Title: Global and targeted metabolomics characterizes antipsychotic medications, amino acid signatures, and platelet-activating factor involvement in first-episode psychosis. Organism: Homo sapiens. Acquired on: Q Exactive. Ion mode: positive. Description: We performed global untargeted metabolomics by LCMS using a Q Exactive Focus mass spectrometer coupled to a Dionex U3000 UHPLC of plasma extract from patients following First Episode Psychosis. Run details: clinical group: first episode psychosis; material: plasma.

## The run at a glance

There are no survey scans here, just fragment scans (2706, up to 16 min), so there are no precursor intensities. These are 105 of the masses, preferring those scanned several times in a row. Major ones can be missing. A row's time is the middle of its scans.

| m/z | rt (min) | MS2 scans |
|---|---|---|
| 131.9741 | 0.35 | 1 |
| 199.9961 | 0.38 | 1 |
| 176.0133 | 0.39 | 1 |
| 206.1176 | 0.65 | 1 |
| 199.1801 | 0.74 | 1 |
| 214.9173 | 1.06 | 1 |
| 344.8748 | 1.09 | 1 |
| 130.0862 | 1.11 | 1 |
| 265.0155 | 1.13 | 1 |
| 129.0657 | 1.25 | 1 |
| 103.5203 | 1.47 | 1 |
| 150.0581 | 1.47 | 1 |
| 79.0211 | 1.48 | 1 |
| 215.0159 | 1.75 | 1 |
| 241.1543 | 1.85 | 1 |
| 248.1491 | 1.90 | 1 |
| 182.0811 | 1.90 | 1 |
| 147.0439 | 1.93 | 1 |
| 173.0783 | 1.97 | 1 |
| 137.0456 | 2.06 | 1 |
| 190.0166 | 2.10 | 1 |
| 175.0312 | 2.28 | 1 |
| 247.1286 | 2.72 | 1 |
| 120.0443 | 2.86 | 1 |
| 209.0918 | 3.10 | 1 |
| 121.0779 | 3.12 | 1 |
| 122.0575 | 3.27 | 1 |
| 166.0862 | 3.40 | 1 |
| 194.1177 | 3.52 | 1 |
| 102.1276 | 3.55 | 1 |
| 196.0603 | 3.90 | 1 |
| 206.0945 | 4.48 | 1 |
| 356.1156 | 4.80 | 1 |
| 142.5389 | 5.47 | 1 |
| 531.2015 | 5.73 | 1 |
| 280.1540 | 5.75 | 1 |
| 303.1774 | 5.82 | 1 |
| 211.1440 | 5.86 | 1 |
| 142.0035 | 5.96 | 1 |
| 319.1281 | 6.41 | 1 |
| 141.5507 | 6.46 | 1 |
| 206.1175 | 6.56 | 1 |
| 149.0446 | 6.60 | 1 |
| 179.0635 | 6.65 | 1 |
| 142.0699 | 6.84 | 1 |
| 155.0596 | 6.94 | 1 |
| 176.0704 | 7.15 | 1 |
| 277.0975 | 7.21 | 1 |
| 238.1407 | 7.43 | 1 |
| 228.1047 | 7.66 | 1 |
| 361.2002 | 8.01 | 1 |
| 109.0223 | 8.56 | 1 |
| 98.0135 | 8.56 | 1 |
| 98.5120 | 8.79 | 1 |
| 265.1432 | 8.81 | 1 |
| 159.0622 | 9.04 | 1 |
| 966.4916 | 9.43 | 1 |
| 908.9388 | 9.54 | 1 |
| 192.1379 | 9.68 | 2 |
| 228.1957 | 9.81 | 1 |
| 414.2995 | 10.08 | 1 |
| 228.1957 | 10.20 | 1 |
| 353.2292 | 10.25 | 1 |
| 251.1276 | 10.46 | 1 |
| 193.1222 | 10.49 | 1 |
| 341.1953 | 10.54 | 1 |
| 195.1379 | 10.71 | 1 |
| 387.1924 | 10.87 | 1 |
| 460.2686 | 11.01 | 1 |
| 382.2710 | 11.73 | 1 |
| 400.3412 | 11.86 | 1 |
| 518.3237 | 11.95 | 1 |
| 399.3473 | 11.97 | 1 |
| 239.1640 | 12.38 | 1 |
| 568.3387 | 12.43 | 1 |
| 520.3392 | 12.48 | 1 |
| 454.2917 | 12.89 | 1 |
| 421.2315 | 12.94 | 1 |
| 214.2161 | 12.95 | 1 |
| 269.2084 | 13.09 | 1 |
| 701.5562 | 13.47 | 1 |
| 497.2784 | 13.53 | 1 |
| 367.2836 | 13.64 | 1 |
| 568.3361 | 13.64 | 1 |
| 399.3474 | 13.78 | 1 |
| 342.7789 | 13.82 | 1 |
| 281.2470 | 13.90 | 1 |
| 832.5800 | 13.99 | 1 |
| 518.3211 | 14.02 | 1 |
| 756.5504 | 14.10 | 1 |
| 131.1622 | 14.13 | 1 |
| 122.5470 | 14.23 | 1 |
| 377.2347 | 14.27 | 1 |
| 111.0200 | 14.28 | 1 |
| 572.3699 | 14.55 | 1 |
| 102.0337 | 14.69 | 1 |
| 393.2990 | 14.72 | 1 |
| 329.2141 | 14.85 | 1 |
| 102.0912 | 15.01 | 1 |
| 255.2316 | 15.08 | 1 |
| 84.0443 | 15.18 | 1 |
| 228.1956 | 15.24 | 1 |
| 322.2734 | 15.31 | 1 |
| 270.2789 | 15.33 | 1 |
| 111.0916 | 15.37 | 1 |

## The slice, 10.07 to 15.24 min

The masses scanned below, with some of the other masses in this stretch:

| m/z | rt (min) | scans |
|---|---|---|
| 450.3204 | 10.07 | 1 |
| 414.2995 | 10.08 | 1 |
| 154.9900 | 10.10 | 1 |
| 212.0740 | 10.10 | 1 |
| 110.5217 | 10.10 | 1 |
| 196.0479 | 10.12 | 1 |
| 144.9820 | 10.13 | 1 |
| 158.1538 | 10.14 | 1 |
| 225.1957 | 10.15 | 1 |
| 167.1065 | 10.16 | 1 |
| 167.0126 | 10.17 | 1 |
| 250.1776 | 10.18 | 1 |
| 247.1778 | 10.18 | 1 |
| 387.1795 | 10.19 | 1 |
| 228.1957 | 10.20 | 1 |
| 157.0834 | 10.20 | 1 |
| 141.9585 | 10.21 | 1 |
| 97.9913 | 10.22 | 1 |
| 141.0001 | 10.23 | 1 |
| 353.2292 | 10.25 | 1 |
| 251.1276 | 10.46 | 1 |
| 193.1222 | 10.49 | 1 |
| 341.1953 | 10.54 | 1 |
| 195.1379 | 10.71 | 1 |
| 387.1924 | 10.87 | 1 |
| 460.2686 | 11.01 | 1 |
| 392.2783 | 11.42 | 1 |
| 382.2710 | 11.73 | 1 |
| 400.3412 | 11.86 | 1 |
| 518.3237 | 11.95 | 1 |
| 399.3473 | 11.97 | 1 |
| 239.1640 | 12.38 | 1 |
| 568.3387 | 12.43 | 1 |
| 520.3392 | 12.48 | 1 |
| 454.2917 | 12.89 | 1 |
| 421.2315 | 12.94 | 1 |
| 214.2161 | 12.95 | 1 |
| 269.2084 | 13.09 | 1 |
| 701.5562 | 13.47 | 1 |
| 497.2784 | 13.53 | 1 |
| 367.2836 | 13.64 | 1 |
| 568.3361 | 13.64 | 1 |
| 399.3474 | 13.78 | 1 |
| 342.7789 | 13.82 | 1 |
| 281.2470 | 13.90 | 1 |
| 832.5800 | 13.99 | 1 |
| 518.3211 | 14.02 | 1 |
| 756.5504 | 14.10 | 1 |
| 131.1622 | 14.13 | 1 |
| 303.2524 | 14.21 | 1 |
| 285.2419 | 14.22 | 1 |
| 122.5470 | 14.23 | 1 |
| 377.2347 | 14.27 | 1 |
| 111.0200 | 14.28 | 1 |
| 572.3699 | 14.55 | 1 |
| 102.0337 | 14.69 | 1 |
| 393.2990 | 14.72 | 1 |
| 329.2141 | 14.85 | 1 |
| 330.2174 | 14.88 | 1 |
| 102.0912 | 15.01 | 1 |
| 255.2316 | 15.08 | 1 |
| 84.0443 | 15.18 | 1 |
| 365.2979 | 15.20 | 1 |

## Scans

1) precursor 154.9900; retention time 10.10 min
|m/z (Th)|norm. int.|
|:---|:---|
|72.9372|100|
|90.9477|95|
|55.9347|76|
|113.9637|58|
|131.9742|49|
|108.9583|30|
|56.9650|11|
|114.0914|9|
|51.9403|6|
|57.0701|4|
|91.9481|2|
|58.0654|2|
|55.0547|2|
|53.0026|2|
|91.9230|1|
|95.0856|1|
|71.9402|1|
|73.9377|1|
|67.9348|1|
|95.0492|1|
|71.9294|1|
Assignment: Likely inorganic or metal-containing ion.

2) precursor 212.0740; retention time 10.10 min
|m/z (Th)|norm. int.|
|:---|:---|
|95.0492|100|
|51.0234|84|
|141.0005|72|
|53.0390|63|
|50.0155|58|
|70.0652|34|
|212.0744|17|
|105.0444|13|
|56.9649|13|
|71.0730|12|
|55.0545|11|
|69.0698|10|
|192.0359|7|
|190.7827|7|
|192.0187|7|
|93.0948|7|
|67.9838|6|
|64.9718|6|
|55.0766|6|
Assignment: Tentative composition C10H14NO2S+.
Candidates for C10H13NO2S [M+H]+, with the chance of each: 1-(benzenesulfonyl)pyrrolidine, O=S(=O)(c1ccccc1)N1CCCC1 (0.44); none of these (0.56)
Peak formulas, by exact mass: 50.0155 C4H2+•; 51.0234 C4H3+; 53.0390 C4H5+; 55.0545 C4H7+; 69.0698 C5H9+; 70.0652 C4H8N+; 95.0492 C6H7O+; 141.0005 C6H5O2S+ (loss of C4H9N); 212.0744 C10H14NO2S+ precursor

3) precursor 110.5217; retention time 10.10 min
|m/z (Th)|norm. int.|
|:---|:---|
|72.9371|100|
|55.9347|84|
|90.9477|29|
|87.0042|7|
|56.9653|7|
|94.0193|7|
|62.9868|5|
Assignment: Likely inorganic or metal-containing ion.

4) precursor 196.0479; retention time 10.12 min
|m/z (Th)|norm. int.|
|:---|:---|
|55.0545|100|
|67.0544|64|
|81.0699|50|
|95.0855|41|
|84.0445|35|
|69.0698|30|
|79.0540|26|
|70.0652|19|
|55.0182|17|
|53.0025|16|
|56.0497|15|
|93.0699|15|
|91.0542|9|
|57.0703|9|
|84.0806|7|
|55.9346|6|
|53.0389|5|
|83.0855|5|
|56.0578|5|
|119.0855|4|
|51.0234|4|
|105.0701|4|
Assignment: Small ions: 91.0542 C7H7+, 84.0445 C4H6NO+, 56.0497 C3H6N+, 55.0182 C3H3O+. No confident formula. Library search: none.

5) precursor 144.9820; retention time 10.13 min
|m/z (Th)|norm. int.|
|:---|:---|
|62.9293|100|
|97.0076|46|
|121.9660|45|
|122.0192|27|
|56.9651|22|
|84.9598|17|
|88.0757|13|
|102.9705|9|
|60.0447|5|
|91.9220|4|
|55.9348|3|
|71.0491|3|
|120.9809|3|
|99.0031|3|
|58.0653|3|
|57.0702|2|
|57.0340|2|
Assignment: Likely inorganic or metal-containing ion. A better scan would help confirm this.

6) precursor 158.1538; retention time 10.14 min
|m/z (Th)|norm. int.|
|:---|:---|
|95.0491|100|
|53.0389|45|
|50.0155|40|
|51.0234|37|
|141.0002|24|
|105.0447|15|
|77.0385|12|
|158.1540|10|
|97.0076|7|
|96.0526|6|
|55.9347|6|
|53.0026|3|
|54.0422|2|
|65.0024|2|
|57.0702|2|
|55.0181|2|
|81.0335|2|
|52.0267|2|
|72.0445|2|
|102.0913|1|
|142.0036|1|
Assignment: Tentative composition C9H20NO+. The call may need more than this one scan.

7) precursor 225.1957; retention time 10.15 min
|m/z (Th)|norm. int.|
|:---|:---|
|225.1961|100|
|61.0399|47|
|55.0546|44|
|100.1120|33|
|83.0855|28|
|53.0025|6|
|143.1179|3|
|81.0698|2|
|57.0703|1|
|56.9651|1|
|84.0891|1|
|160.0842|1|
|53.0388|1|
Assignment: C13H24N2O, seen as [M+H]+. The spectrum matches Dicyclohexylurea, C1CCCCC1NC(=O)NC1CCCCC1 (MSI level 2). Belongs to Organic acids and derivatives / Organic carbonic acids and derivatives.
Peak formulas, by exact mass: 55.0546 C4H7+; 83.0855 C6H11+ (*C1CCCCC1); 100.1120 C6H14N+ (*NC1CCCCC1); 143.1179 C7H15N2O+ (*NC(=O)NC1CCCCC1); 225.1961 C13H25N2O+ precursor

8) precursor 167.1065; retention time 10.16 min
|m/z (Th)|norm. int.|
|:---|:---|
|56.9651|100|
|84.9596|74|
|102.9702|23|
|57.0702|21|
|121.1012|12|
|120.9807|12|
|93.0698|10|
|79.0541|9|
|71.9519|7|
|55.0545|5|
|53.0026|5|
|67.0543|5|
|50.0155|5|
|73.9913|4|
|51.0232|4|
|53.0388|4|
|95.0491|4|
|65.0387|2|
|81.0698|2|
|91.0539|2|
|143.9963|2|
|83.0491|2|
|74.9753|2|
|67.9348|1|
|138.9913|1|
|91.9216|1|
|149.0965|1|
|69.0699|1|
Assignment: Tentative composition C10H15O2+. Much of the strong signal is not assigned to this ion.

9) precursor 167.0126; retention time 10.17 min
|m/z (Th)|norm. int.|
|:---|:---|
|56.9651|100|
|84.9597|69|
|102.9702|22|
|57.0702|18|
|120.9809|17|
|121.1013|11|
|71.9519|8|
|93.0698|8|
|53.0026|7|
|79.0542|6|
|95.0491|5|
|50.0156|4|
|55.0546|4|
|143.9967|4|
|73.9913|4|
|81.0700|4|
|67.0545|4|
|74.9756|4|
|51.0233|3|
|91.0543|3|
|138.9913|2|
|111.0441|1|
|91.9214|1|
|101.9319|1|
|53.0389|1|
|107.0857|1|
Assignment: Likely inorganic or metal-containing ion.

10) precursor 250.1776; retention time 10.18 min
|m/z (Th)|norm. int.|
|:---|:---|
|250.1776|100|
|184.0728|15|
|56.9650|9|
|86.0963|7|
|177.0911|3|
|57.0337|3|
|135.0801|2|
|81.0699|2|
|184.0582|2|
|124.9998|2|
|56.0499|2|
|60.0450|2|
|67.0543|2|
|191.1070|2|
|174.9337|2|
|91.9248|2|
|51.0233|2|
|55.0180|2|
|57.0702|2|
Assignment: Small ions: 86.0963 C5H12N+, 81.0699 C6H9+, 67.0543 C5H7+, 60.0450 C2H6NO+, 57.0702 C4H9+, 57.0337 C3H5O+, 56.0499 C3H6N+, 55.0180 C3H3O+. No confident formula. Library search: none.

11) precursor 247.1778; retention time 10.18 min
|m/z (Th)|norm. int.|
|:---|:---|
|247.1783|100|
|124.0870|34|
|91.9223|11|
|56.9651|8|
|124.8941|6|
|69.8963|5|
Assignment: Appears at about the same time as scan 7, and together they fit one molecule, C13H24N2O, as [M+H]+ there and [M+Na]+ here. That would make the ion C13H24N2NaO+.

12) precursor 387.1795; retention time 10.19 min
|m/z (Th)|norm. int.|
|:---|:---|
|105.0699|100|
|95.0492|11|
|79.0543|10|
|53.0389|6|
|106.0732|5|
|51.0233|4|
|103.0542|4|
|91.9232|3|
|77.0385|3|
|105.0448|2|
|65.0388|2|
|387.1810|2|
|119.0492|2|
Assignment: [M+H]+ of C22H26O6; best candidate, uncertain: Cc1ccc(C2OC3COC(c4ccc(C)cc4)OC3C(C(O)CO)O2)cc1.
Candidates for C22H26O6 [M+H]+, with the chance of each: Cc1ccc(C2OC3COC(c4ccc(C)cc4)OC3C(C(O)CO)O2)cc1 (0.57); none of these (0.43)
Peak formulas, by exact mass: 51.0233 C4H3+; 53.0389 C4H5+; 79.0543 C6H7+; 95.0492 C6H7O+; 105.0699 C8H9+; 387.1810 C22H27O6+ precursor

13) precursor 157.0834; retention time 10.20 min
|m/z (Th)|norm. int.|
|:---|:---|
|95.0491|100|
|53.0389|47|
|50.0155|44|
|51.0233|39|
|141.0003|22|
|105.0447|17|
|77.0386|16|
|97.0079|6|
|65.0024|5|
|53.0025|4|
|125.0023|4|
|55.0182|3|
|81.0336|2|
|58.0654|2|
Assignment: Candidate ion formulas, none certain: C6H14NaO3+ 0.15. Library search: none.

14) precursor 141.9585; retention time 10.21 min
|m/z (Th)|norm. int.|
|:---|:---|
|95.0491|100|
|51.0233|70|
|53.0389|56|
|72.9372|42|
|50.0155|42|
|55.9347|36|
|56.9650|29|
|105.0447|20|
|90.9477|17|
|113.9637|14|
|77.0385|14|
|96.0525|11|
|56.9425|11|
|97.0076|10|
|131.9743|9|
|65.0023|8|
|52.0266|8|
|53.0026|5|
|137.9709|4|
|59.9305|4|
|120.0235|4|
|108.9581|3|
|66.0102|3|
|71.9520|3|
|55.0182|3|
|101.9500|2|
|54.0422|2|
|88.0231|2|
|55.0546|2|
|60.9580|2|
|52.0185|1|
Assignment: Likely iron adduct ion: FeC3H4NO2+.

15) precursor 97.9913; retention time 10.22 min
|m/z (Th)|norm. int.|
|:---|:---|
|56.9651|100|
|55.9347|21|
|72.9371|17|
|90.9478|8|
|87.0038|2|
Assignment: Likely inorganic or metal-containing ion.

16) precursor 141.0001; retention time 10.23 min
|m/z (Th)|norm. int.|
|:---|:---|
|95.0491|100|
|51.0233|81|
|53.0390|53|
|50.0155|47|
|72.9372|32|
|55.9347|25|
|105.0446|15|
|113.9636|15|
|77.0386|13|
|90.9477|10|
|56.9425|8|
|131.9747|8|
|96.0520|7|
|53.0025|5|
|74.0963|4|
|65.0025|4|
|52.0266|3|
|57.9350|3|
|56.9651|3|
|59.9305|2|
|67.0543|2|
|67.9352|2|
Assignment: Ion formula C6H5O2S+; adduct and structure open. Likely class: Benzene and substituted derivatives.
Peak formulas, by exact mass: 50.0155 C4H2+•; 51.0233 C4H3+ (loss of C2H2O2S); 53.0025 C3HO+ (loss of C3H4OS); 53.0390 C4H5+ (loss of C2O2S); 77.0386 C6H5+ (loss of O2S)

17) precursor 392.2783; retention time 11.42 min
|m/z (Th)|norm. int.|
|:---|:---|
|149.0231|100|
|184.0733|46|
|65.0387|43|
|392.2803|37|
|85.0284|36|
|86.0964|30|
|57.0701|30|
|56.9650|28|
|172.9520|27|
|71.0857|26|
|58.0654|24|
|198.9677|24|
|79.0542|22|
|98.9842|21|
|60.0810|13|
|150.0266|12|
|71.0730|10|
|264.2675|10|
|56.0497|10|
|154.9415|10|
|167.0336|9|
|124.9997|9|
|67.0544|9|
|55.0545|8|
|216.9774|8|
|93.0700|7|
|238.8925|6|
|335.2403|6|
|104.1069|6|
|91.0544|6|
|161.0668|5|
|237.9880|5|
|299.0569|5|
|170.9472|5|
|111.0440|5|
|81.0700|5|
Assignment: Candidate ion formulas, none certain: C23H38NO4+ 0.53. Assuming C23H38NO4+: fragment formulas: 264.2675 C18H34N+, 167.0336 C8H7O4+, 149.0231 C8H5O3+, 111.0440 C6H7O2+, 104.1069 C5H14NO+, 93.0700 C7H9+, 91.0544 C7H7+, 86.0964 C5H12N+, 85.0284 C4H5O2+, 81.0700 C6H9+, 79.0542 C6H7+, 71.0857 C5H11+, 67.0544 C5H7+, 65.0387 C5H5+, 60.0810 C3H10N+, 58.0654 C3H8N+, 57.0701 C4H9+, 56.0497 C3H6N+, 55.0545 C4H7+. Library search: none.

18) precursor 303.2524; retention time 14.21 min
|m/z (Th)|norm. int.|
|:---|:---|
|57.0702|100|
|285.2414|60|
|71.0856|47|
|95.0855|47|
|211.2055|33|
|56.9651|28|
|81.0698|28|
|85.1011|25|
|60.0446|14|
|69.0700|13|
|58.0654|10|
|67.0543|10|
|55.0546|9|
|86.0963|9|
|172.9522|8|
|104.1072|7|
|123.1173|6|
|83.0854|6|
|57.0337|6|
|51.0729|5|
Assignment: A weak lead: MG 14:0, C17H34O4, [M+H]+.
Peak formulas, by exact mass: 55.0546 C4H7+; 57.0337 C3H5O+; 57.0702 C4H9+; 67.0543 C5H7+; 69.0700 C5H9+; 71.0856 C5H11+; 81.0698 C6H9+; 83.0854 C6H11+; 85.1011 C6H13+; 95.0855 C7H11+; 123.1173 C9H15+; 211.2055 C14H27O+ (loss of C3H8O3); 285.2414 C17H33O3+ (loss of H2O)

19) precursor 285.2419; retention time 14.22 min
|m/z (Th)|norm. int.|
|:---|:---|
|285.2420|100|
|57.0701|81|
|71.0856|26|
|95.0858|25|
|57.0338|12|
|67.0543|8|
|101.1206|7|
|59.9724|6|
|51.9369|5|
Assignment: Elutes with scan 18, and together they fit one molecule, C17H34O4, as [M+H]+ there and [M+H-H2O]+ here. That would make the ion C17H33O3+.
Peak formulas, by exact mass: 57.0338 C3H5O+; 57.0701 C4H9+; 67.0543 C5H7+; 71.0856 C5H11+; 95.0858 C7H11+; 285.2420 C17H33O3+ precursor

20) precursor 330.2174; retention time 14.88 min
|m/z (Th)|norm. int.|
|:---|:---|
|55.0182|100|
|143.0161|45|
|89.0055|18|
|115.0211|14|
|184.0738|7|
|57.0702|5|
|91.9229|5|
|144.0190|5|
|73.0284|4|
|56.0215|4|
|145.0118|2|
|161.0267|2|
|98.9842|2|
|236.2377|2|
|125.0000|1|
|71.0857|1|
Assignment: Small ions: 57.0702 C4H9+, 55.0182 C3H3O+. No confident formula. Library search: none.

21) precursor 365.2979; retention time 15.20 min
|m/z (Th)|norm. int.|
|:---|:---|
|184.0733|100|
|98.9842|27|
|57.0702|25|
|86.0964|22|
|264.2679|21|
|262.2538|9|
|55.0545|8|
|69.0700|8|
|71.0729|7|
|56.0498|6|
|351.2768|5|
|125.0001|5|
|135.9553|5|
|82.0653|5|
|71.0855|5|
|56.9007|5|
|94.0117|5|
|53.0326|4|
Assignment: Small ions: 86.0964 C5H12N+, 69.0700 C5H9+, 57.0702 C4H9+, 56.0498 C3H6N+, 55.0545 C4H7+. No confident formula. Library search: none.

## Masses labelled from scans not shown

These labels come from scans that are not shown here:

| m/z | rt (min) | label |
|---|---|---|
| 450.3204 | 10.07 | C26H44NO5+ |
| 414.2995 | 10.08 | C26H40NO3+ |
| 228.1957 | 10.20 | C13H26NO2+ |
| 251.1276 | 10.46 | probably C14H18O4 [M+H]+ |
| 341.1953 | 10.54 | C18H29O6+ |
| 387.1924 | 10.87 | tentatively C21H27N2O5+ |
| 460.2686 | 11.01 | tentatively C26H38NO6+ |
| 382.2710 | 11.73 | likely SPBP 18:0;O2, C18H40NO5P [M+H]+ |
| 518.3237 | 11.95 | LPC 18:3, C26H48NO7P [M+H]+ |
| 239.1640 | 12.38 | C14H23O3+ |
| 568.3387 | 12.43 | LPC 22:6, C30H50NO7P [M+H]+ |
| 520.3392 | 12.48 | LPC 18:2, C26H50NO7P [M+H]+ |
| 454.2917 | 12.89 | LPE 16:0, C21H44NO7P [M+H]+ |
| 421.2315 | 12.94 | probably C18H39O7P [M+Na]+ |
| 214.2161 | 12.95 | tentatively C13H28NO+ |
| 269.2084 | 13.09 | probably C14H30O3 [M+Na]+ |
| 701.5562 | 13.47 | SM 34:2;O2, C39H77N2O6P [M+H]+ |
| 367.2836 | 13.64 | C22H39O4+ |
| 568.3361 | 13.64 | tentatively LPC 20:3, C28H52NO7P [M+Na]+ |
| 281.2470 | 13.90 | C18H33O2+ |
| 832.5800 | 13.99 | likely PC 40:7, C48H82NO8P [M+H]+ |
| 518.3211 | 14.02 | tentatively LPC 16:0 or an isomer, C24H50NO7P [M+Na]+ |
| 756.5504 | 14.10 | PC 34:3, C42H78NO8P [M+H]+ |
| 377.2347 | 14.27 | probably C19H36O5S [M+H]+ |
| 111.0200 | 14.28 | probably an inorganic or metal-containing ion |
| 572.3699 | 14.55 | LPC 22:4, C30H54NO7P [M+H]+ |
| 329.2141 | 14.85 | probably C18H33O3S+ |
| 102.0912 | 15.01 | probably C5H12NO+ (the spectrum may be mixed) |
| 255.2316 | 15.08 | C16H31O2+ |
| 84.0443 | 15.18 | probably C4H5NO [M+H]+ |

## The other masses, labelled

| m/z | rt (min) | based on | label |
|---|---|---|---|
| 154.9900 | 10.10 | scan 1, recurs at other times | probably an inorganic or metal-containing ion (perhaps background, or a peak's tail) |
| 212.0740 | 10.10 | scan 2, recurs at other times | tentatively C10H14NO2S+ (perhaps background, or a peak's tail) |
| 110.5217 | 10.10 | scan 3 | probably an inorganic or metal-containing ion |
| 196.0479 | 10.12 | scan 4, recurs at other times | unlabelled (perhaps background, or a peak's tail) |
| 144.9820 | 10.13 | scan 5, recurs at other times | probably an inorganic or metal-containing ion (perhaps background, or a peak's tail) |
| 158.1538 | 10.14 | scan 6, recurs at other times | tentatively C9H20NO+ (perhaps background, or a peak's tail) |
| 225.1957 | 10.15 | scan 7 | putatively Dicyclohexylurea, C13H24N2O [M+H]+, usually a lab contaminant |
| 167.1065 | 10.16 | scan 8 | tentatively C10H15O2+ (the spectrum may be mixed) |
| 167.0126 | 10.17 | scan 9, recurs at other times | probably an inorganic or metal-containing ion (perhaps background, or a peak's tail) |
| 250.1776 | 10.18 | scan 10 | unlabelled |
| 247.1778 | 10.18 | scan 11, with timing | probably [M+Na]+ of the molecule that gives 225.1957 (putatively Dicyclohexylurea), usually a lab contaminant |
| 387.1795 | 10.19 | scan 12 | tentatively Cc1ccc(C2OC3COC(c4ccc(C)cc4)OC3C(C(O)CO)O2)cc1, C22H26O6 [M+H]+ |
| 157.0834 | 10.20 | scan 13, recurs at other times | unlabelled (perhaps background, or a peak's tail) |
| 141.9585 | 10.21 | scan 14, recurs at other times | probably an iron adduct ion (perhaps background, or a peak's tail) |
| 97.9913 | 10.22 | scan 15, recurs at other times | probably an inorganic or metal-containing ion (perhaps background, or a peak's tail) |
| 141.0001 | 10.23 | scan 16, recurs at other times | C6H5O2S+ (perhaps background, or a peak's tail) |
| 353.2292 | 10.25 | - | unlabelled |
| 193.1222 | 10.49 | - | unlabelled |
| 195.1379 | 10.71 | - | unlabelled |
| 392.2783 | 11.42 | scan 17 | unlabelled |
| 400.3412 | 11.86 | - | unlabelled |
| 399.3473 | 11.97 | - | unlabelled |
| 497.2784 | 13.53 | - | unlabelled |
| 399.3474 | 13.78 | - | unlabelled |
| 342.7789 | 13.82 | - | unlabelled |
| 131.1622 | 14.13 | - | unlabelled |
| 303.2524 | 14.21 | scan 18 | tentatively MG 14:0, C17H34O4 [M+H]+ |
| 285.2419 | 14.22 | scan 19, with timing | probably [M+H-H2O]+ of the molecule that gives 303.2524 (tentatively MG 14:0) |
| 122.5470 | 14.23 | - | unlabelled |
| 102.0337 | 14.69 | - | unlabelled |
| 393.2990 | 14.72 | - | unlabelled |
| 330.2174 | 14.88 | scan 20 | unlabelled |
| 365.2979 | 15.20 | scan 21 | unlabelled |

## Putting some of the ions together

- At 10.15 min, 2 masses probably come from one molecule, putatively Dicyclohexylurea (C13H24N2O), usually a lab contaminant: 225.1957 [M+H]+ and 247.1778 [M+Na]+.
- At 14.21 min, 2 masses probably come from one molecule, tentatively MG 14:0 (C17H34O4): 303.2524 [M+H]+ and 285.2419 [M+H-H2O]+.